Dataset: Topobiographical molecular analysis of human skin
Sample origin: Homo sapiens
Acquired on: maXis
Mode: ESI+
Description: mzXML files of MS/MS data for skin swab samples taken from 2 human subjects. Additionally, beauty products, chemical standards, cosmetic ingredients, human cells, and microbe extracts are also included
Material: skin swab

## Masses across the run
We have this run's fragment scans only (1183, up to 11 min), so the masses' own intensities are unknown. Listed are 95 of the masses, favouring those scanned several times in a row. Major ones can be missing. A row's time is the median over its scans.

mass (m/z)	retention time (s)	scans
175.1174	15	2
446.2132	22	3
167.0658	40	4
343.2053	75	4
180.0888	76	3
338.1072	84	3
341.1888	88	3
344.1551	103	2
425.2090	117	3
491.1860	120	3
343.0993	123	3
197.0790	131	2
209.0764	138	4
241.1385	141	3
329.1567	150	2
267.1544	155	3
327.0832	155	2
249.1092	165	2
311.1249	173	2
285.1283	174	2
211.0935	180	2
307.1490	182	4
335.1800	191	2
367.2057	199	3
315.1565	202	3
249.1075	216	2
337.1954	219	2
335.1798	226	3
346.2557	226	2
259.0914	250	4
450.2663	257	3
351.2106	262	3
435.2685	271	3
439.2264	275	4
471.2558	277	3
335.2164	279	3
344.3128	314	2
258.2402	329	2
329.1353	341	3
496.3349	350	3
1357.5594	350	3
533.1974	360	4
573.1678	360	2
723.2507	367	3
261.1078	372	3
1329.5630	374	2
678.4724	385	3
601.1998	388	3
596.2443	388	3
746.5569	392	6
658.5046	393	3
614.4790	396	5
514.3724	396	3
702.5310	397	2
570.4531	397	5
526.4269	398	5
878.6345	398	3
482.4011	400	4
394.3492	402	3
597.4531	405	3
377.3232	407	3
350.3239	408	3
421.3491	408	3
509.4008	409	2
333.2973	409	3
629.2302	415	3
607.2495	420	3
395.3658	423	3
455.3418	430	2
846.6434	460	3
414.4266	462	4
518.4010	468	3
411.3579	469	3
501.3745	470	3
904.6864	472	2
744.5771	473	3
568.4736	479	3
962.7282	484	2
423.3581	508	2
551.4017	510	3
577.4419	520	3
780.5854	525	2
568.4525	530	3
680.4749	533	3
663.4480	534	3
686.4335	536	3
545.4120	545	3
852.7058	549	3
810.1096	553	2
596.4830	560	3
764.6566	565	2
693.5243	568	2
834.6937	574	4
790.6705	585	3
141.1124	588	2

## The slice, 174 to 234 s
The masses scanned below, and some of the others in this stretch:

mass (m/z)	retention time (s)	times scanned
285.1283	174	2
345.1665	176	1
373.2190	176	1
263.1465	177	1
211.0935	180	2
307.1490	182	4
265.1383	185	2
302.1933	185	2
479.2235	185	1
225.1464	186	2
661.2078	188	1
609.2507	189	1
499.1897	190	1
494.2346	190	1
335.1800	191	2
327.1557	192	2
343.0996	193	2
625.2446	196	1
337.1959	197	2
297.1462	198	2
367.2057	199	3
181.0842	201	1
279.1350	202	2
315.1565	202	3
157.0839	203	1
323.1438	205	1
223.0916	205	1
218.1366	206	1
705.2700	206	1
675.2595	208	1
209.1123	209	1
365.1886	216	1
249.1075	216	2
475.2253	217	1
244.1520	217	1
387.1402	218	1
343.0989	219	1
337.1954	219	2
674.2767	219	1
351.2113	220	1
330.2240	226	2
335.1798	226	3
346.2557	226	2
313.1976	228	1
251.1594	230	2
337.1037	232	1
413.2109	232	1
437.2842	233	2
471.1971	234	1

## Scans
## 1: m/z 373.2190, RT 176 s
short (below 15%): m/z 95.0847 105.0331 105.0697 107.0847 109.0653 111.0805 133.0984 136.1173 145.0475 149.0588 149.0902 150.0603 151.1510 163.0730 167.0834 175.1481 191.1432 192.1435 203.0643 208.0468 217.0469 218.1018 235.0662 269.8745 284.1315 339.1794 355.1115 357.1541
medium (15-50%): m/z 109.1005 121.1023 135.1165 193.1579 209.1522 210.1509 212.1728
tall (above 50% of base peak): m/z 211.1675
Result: Tentative composition C19H33O7+. Confidence 0.59.
Annotated peaks:
- m/z 95.0847 C7H11+
- m/z 105.0331 C7H5O+
- m/z 105.0697 C8H9+
- m/z 107.0847 C8H11+
- m/z 109.0653 C7H9O+
- m/z 109.1005 C8H13+
- m/z 111.0805 C7H11O+
- m/z 121.1023 C9H13+
- m/z 135.1165 C10H15+
- m/z 145.0475 C6H9O4+
- m/z 149.0588 C9H9O2+
- m/z 163.0730 C10H11O2+
- m/z 167.0834 C13H11+
- m/z 175.1481 C13H19+
- m/z 191.1432 C13H19O+
- m/z 193.1579 C13H21O+
- m/z 209.1522 C13H21O2+
- m/z 211.1675 C13H23O2+
- m/z 339.1794 C18H27O6+

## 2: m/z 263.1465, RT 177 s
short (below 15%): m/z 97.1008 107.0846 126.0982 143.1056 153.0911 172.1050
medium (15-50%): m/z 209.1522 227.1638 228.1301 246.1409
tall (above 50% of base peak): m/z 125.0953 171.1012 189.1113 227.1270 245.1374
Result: Ion C12H23O6+, likely [M+H]+ of C12H22O6; structure open. Confidence 0.71.
Annotated peaks:
- m/z 97.1008 C7H13+
- m/z 107.0846 C8H11+
- m/z 125.0953 C8H13O+
- m/z 143.1056 C8H15O2+
- m/z 153.0911 C9H13O2+
- m/z 171.1012 C9H15O3+ (loss of C3H8O3)
- m/z 189.1113 C9H17O4+ (loss of C3H6O2)
- m/z 227.1270 C12H19O4+ (loss of 2 H2O)
- m/z 245.1374 C12H21O5+ (loss of H2O)

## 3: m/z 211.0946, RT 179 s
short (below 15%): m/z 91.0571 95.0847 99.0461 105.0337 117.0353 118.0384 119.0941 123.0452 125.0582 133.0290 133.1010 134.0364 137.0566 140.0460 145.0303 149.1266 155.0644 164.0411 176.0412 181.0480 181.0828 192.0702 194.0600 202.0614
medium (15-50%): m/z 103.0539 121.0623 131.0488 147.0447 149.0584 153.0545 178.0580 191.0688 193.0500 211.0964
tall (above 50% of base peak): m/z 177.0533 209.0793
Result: Tentative composition C11H15O4+. This scan alone may not settle the call. Confidence 0.68.
Annotated peaks:
- m/z 95.0847 C7H11+
- m/z 103.0539 C8H7+
- m/z 105.0337 C7H5O+
- m/z 121.0623 C8H9O+ (loss of C3H6O3)
- m/z 123.0452 C7H7O2+ (loss of C4H8O2)
- m/z 125.0582 C7H9O2+ (loss of C4H6O2)
- m/z 131.0488 C9H7O+
- m/z 133.0290 C8H5O2+
- m/z 133.1010 C10H13+ (loss of CH2O4)
- m/z 147.0447 C9H7O2+
- m/z 149.0584 C9H9O2+ (loss of C2H6O2)
- m/z 153.0545 C8H9O3+ (loss of C3H6O)
- m/z 177.0533 C10H9O3+
- m/z 181.0480 C9H9O4+ (loss of C2H6)
- m/z 181.0828 C10H13O3+ (loss of CH2O)
- m/z 211.0964 C11H15O4+ precursor

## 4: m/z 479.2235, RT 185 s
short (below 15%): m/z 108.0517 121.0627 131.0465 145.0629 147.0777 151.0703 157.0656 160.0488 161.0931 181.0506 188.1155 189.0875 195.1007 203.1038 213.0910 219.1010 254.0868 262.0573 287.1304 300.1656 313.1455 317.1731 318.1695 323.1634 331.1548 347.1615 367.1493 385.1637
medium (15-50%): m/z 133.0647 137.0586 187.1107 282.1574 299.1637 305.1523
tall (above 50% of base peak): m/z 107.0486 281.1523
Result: Tentatively OCC1OC(OC(CCc2ccc(O)cc2)CC(O)CCc2ccc(O)cc2)C(O)C(O)C1O or a related isomer (C25H34O9, [M+H]+). Confidence 0.51. Likely class: Diarylheptanoids.
Possible structures for C25H34O9 [M+H]+ (probability):
- OCC1OC(OC(CCc2ccc(O)cc2)CC(O)CCc2ccc(O)cc2)C(O)C(O)C1O: 32%
- OCC1OC(OC(CCc2ccc(O)cc2)C(O)CCCc2ccc(O)cc2)C(O)C(O)C1O: 4%
- other: 64%
Annotated peaks:
- m/z 107.0486 C7H7O+
- m/z 121.0627 C8H9O+
- m/z 131.0465 C9H7O+
- m/z 133.0647 C9H9O+
- m/z 137.0586 C8H9O2+
- m/z 145.0629 C10H9O+
- m/z 157.0656 C11H9O+
- m/z 181.0506 C9H9O4+
- m/z 187.1107 C13H15O+
- m/z 195.1007 C11H15O3+
- m/z 203.1038 C13H15O2+
- m/z 213.0910 C14H13O2+
- m/z 219.1010 C13H15O3+
- m/z 281.1523 C19H21O2+
- m/z 287.1304 C10H23O9+
- m/z 299.1637 C19H23O3+
- m/z 313.1455 C12H25O9+
- m/z 317.1731 C19H25O4+
- m/z 331.1548 C19H23O5+
- m/z 347.1615 C23H23O3+
- m/z 367.1493 C22H23O5+
- m/z 385.1637 C22H25O6+

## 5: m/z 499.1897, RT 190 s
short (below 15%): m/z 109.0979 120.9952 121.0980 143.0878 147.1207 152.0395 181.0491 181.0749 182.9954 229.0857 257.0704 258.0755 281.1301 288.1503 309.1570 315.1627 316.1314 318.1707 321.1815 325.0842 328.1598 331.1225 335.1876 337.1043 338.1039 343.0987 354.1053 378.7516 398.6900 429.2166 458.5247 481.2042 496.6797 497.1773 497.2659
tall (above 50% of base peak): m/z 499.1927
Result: Tentative composition C25H32NaO9+. This ion alone may not settle the call.

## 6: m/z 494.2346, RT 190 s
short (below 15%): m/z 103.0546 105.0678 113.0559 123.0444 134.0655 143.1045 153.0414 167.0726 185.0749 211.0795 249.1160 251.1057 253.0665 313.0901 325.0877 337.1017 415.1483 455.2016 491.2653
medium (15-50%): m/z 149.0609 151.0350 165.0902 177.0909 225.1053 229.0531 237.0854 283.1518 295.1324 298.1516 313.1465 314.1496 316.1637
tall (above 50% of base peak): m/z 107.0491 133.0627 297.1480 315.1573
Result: Tentatively O=C(CCc1ccc(O)cc1)CC(CCc1ccc(O)cc1)OC1OC(CO)C(O)C(O)C1O or a related isomer (C25H32O9, [M+NH4]+). Confidence 0.55. Likely class: Diarylheptanoids.
Annotated peaks:
- m/z 103.0546 C8H7+
- m/z 105.0678 C8H9+
- m/z 107.0491 C7H7O+
- m/z 123.0444 C7H7O2+
- m/z 133.0627 C9H9O+
- m/z 143.1045 C8H15O2+
- m/z 165.0902 C10H13O2+
- m/z 177.0909 C11H13O2+
- m/z 211.0795 C7H15O7+
- m/z 229.0531 C6H13O9+
- m/z 251.1057 C17H15O2+
- m/z 253.0665 C12H13O6+
- m/z 283.1518 C15H23O5+
- m/z 297.1480 C19H21O3+
- m/z 313.0901 C14H17O8+
- m/z 313.1465 C12H25O9+
- m/z 315.1573 C19H23O4+
- m/z 325.0877 C15H17O8+

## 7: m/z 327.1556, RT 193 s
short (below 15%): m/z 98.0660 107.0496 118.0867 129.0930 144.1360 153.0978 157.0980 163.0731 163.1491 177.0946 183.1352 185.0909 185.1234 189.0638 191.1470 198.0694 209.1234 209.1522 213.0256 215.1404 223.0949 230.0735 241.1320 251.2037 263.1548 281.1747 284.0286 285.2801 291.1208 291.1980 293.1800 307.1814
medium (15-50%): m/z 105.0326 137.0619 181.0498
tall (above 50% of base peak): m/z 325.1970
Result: Tentative composition C20H23O4+. This scan alone may not settle the call. Much of the strong signal is not assigned to this ion.

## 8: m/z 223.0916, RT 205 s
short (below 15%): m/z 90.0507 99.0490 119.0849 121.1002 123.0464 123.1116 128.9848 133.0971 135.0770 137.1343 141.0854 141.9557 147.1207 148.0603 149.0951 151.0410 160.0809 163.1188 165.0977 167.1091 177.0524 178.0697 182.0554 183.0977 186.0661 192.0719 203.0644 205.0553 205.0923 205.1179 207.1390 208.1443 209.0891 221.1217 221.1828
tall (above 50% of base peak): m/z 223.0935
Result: Tentative composition C10H16NaO4+. This ion alone may not settle the call.

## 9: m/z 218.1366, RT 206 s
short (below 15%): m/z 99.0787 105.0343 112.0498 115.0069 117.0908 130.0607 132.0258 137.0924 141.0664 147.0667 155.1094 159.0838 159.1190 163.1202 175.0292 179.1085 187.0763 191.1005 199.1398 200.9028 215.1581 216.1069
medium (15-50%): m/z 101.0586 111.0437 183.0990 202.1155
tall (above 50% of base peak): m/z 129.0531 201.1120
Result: Tentative composition C10H20NO4+. This scan alone may not settle the call. Confidence 0.71.
Possible structures for C10H16O4 [M+NH4]+ (probability):
- 1,6-dioxacyclododecane-7,12-dione, O=C1CCCCC(=O)OCCCCO1: 10%
- 2,2-dimethyl-1,4-dioxecane-5,10-dione, CC1(C)COC(=O)CCCCC(=O)O1: 9%
- 2,3-dimethyl-1,4-dioxecane-5,10-dione, CC1OC(=O)CCCCC(=O)OC1C: 7%
- other: 74%
Annotated peaks:
- m/z 99.0787 C6H11O+
- m/z 101.0586 C5H9O2+
- m/z 105.0343 C7H5O+
- m/z 111.0437 C6H7O2+
- m/z 117.0908 C6H13O2+
- m/z 129.0531 C6H9O3+ (loss of C4H11NO)
- m/z 183.0990 C10H15O3+ (loss of H2O + NH3)
- m/z 201.1120 C10H17O4+ (loss of NH3)

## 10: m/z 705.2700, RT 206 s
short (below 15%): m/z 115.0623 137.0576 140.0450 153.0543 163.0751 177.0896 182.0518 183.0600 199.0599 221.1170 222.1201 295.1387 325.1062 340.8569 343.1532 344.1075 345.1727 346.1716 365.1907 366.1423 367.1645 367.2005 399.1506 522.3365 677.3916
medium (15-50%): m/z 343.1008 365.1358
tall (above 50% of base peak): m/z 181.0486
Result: Ion C35H45O15+, likely [M+H]+ of C35H44O15; structure open. This scan alone may not settle the call. Confidence 0.83.
Possible structures for C35H44O15 [M+H]+ (probability):
- COc1cc(CC(CO)C(CO)Cc2ccc(OC3OC(COC(=O)c4cc(OC)c(O)c(OC)c4)C(O)C(O)C3O)c(OC)c2)ccc1O (in silico): 13%
- other: 87%
Annotated peaks:
- m/z 137.0576 C8H9O2+
- m/z 153.0543 C8H9O3+
- m/z 163.0751 C10H11O2+
- m/z 177.0896 C11H13O2+
- m/z 181.0486 C9H9O4+
- m/z 199.0599 C9H11O5+
- m/z 221.1170 C13H17O3+
- m/z 295.1387 C12H23O8+
- m/z 325.1062 C19H17O5+
- m/z 343.1008 C15H19O9+
- m/z 343.1532 C20H23O5+
- m/z 345.1727 C13H29O10+
- m/z 365.1358 C22H21O5+
- m/z 367.1645 C26H23O2+
- m/z 367.2005 C27H27O+
- m/z 399.1506 C15H27O12+

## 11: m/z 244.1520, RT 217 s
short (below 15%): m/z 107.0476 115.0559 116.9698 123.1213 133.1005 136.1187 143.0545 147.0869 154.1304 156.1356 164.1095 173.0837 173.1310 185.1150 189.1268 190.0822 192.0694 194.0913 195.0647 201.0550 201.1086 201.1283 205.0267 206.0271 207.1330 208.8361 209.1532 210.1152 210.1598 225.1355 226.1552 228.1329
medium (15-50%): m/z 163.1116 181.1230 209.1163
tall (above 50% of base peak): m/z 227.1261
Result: Tentative composition C12H22NO4+. Confidence 0.59.
Annotated peaks:
- m/z 107.0476 C7H7O+
- m/z 133.1005 C10H13+
- m/z 156.1356 C9H18NO+ (loss of C3H4O3)
- m/z 163.1116 C11H15O+
- m/z 181.1230 C11H17O2+ (loss of CH5NO2)
- m/z 185.1150 C10H17O3+ (loss of C2H5NO)
- m/z 209.1163 C12H17O3+ (loss of H2O + NH3)
- m/z 227.1261 C12H19O4+ (loss of NH3)

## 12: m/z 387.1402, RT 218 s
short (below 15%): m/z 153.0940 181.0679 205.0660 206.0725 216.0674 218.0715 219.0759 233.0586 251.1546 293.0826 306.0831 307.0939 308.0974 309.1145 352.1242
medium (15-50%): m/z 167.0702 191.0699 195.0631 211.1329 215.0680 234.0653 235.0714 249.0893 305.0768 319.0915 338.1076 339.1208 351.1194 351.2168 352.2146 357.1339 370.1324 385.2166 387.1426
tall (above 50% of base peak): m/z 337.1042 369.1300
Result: Tentative composition C21H23O7+. Confidence 0.56.
Possible structures for C21H22O7 [M+H]+ (probability):
- COc1cc(C2Oc3c(OC)cc(C=CC=O)cc3C2CO)cc(OC)c1O: 28%
- other: 72%
Annotated peaks:
- m/z 167.0702 C9H11O3+
- m/z 181.0679 C6H13O6+
- m/z 191.0699 C11H11O3+
- m/z 195.0631 C10H11O4+
- m/z 205.0660 C15H9O+
- m/z 215.0680 C13H11O3+
- m/z 235.0714 C16H11O2+
- m/z 249.0893 C17H13O2+
- m/z 293.0826 C18H13O4+
- m/z 305.0768 C19H13O4+
- m/z 307.0939 C19H15O4+
- m/z 319.0915 C20H15O4+
- m/z 337.1042 C20H17O5+
- m/z 339.1208 C20H19O5+ (loss of CH4O2)
- m/z 351.1194 C21H19O5+ (loss of 2 H2O)
- m/z 357.1339 C20H21O6+ (loss of CH2O)
- m/z 369.1300 C21H21O6+ (loss of H2O)
- m/z 387.1426 C21H23O7+ precursor

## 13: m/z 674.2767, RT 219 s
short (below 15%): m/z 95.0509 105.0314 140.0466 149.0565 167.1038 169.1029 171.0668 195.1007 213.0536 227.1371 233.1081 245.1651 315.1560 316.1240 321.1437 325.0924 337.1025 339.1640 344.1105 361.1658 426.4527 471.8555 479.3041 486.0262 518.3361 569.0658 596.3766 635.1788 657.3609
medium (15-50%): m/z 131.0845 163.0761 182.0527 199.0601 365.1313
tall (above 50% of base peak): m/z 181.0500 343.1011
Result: Tentative composition C34H44NO13+. This scan alone may not settle the call. Confidence 0.83.
Annotated peaks:
- m/z 105.0314 C7H5O+
- m/z 131.0845 C10H11+
- m/z 163.0761 C10H11O2+
- m/z 167.1038 C10H15O2+
- m/z 181.0500 C9H9O4+
- m/z 195.1007 C11H15O3+
- m/z 199.0601 C9H11O5+
- m/z 213.0536 C13H9O3+
- m/z 315.1560 C19H23O4+
- m/z 316.1240 C10H22NO10+
- m/z 321.1437 C21H21O3+
- m/z 339.1640 C14H27O9+
- m/z 343.1011 C15H19O9+
- m/z 344.1105 C18H18NO6+
- m/z 365.1313 C29H17+

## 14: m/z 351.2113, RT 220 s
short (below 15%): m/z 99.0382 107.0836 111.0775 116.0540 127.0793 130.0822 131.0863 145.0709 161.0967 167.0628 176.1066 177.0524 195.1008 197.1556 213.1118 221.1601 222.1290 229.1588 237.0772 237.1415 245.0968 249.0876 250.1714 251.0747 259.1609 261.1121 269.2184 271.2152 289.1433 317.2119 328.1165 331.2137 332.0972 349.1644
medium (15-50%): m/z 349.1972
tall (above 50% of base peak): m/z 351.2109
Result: Tentative composition C18H32NaO5+. This ion alone may not settle the call.

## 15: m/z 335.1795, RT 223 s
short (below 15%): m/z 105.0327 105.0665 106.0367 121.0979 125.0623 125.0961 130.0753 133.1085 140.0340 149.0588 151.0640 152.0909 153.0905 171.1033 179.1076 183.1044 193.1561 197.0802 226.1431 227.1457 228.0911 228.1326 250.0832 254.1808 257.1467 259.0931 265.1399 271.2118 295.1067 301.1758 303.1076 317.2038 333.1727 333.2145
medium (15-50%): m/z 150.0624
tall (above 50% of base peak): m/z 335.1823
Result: Tentative composition C17H28NaO5+. This ion alone may not settle the call. Confidence 0.62.
Annotated peaks:
- m/z 105.0327 C7H5O+
- m/z 125.0961 C8H13O+
- m/z 149.0588 C9H9O2+
- m/z 153.0905 C9H13O2+
- m/z 179.1076 C11H15O2+
- m/z 197.0802 C10H13O4+
- m/z 257.1467 C15H22NaO2+ (loss of C2H6O3)
- m/z 335.1823 C17H28NaO5+ precursor

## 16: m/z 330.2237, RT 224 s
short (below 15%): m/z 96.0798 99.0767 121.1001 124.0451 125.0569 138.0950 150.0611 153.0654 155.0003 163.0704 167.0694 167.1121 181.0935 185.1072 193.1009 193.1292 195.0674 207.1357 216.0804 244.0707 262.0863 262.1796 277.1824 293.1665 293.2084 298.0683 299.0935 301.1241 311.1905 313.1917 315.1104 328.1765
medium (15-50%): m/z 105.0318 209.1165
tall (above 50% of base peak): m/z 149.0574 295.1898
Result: Tentative composition C17H32NO5+. This scan alone may not settle the call. Confidence 0.70.
Annotated peaks:
- m/z 105.0318 C7H5O+
- m/z 121.1001 C9H13+
- m/z 149.0574 C9H9O2+
- m/z 167.0694 C9H11O3+
- m/z 262.1796 C16H24NO2+
- m/z 295.1898 C17H27O4+ (loss of H2O + NH3)

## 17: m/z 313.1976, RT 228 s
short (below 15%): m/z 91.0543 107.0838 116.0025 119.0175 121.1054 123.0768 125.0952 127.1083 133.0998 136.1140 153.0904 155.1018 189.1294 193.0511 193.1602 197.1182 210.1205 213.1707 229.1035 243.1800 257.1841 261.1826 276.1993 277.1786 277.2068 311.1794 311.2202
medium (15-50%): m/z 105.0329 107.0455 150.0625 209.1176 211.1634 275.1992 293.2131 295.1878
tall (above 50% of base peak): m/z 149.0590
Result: Tentatively Arteether, CCOC1OC2OC3(C)CCC4C(C)CCC(C1C)C24OO3 (C17H28O5, [M+H]+). This scan alone may not settle the call. Confidence 0.51.
Possible structures for C17H28O5 [M+H]+ (probability):
- Arteether, CCOC1OC2OC3(C)CCC4C(C)CCC(C1C)C24OO3: 51%
- other: 49%
Annotated peaks:
- m/z 91.0543 C7H7+
- m/z 105.0329 C7H5O+
- m/z 107.0838 C8H11+
- m/z 125.0952 C8H13O+
- m/z 133.0998 C10H13+
- m/z 149.0590 C9H9O2+
- m/z 153.0904 C9H13O2+
- m/z 197.1182 C11H17O3+
- m/z 209.1176 C12H17O3+
- m/z 229.1035 C11H17O5+ (loss of C6H12)
- m/z 277.1786 C17H25O3+ (loss of 2 H2O)
- m/z 295.1878 C17H27O4+ (loss of H2O)

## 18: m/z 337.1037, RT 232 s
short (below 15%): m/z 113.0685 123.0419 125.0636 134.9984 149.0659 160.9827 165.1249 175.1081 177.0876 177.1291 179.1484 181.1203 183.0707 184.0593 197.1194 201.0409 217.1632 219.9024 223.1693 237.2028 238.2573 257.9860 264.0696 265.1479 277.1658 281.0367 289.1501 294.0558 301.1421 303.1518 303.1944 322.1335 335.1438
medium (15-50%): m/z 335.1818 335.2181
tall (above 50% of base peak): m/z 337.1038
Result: Tentative composition C18H18NaO5+. This ion alone may not settle the call.

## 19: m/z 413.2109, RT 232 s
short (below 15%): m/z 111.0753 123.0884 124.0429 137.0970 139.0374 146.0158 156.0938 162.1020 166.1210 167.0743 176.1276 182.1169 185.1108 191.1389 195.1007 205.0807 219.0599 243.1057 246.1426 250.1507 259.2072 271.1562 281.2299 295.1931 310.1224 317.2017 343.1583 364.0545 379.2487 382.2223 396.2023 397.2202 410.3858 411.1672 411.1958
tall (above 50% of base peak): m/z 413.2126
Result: Ion formula C19H34NaO8+; adduct and structure open. This ion alone may not settle the call.

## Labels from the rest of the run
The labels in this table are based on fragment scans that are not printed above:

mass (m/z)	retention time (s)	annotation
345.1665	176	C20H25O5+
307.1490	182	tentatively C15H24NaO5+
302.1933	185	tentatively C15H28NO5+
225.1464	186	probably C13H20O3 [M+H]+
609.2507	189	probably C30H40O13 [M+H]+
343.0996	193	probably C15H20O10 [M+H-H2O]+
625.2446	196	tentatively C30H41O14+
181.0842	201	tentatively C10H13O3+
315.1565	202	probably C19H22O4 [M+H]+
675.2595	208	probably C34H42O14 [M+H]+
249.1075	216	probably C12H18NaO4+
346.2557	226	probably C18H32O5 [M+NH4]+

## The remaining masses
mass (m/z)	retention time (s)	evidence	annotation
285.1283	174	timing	probably [M+Na]+ of the molecule that gives 263.1465 (C12H22O6)
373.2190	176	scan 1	tentatively C19H33O7+
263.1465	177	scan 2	probably C12H22O6 [M+H]+
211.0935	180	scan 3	tentatively C11H15O4+
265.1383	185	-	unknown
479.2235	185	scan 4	tentatively OCC1OC(OC(CCc2ccc(O)cc2)CC(O)CCc2ccc(O)cc2)C(O)C(O)C1O or an isomer, C25H34O9 [M+H]+
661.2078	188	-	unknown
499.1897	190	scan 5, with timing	probably [M+Na]+ of the molecule that gives 494.2346 (C25H32O9)
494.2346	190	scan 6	tentatively O=C(CCc1ccc(O)cc1)CC(CCc1ccc(O)cc1)OC1OC(CO)C(O)C(O)C1O or an isomer, C25H32O9 [M+NH4]+
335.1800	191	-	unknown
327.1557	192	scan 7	tentatively C20H23O4+ (the spectrum may be mixed)
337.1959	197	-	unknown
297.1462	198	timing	probably [M+H-H2O]+ of the molecule that gives 315.1565 (C19H22O4)
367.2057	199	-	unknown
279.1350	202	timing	probably [M+H-2H2O]+ of the molecule that gives 315.1565 (C19H22O4)
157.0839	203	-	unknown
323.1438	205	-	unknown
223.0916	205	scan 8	tentatively C10H16NaO4+
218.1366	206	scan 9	tentatively C10H20NO4+
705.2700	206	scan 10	probably C35H44O15 [M+H]+
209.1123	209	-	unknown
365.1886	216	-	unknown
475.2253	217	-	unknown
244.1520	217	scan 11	tentatively C12H22NO4+
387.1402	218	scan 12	tentatively C21H23O7+
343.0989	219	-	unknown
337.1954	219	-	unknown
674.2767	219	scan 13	tentatively C34H44NO13+
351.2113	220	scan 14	tentatively C18H32NaO5+
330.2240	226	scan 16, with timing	probably [M+NH4]+ of the molecule that gives 313.1976 (tentatively Arteether)
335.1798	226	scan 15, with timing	probably [M+Na]+ of the molecule that gives 313.1976 (tentatively Arteether)
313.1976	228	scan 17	tentatively Arteether, C17H28O5 [M+H]+
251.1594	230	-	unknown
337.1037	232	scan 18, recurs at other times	tentatively C18H18NaO5+ (perhaps background, or a peak's tail)
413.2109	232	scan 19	probably C19H34NaO8+
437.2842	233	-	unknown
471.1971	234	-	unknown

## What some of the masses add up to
- At 177 s, 2 masses probably come from one molecule, C12H22O6: 263.1465 [M+H]+ and 285.1283 [M+Na]+.
- At 190 s, 2 masses probably come from one molecule, tentatively O=C(CCc1ccc(O)cc1)CC(CCc1ccc(O)cc1)OC1OC(CO)C(O)C(O)C1O or an isomer (C25H32O9): 494.2346 [M+NH4]+ and 499.1897 [M+Na]+.
- At 202 s, 3 masses probably come from one molecule, C19H22O4: 315.1565 [M+H]+, 297.1462 [M+H-H2O]+ and 279.1350 [M+H-2H2O]+.
- At 228 s, 3 masses probably come from one molecule, tentatively Arteether (C17H28O5): 313.1976 [M+H]+, 335.1798 [M+Na]+ and 330.2240 [M+NH4]+.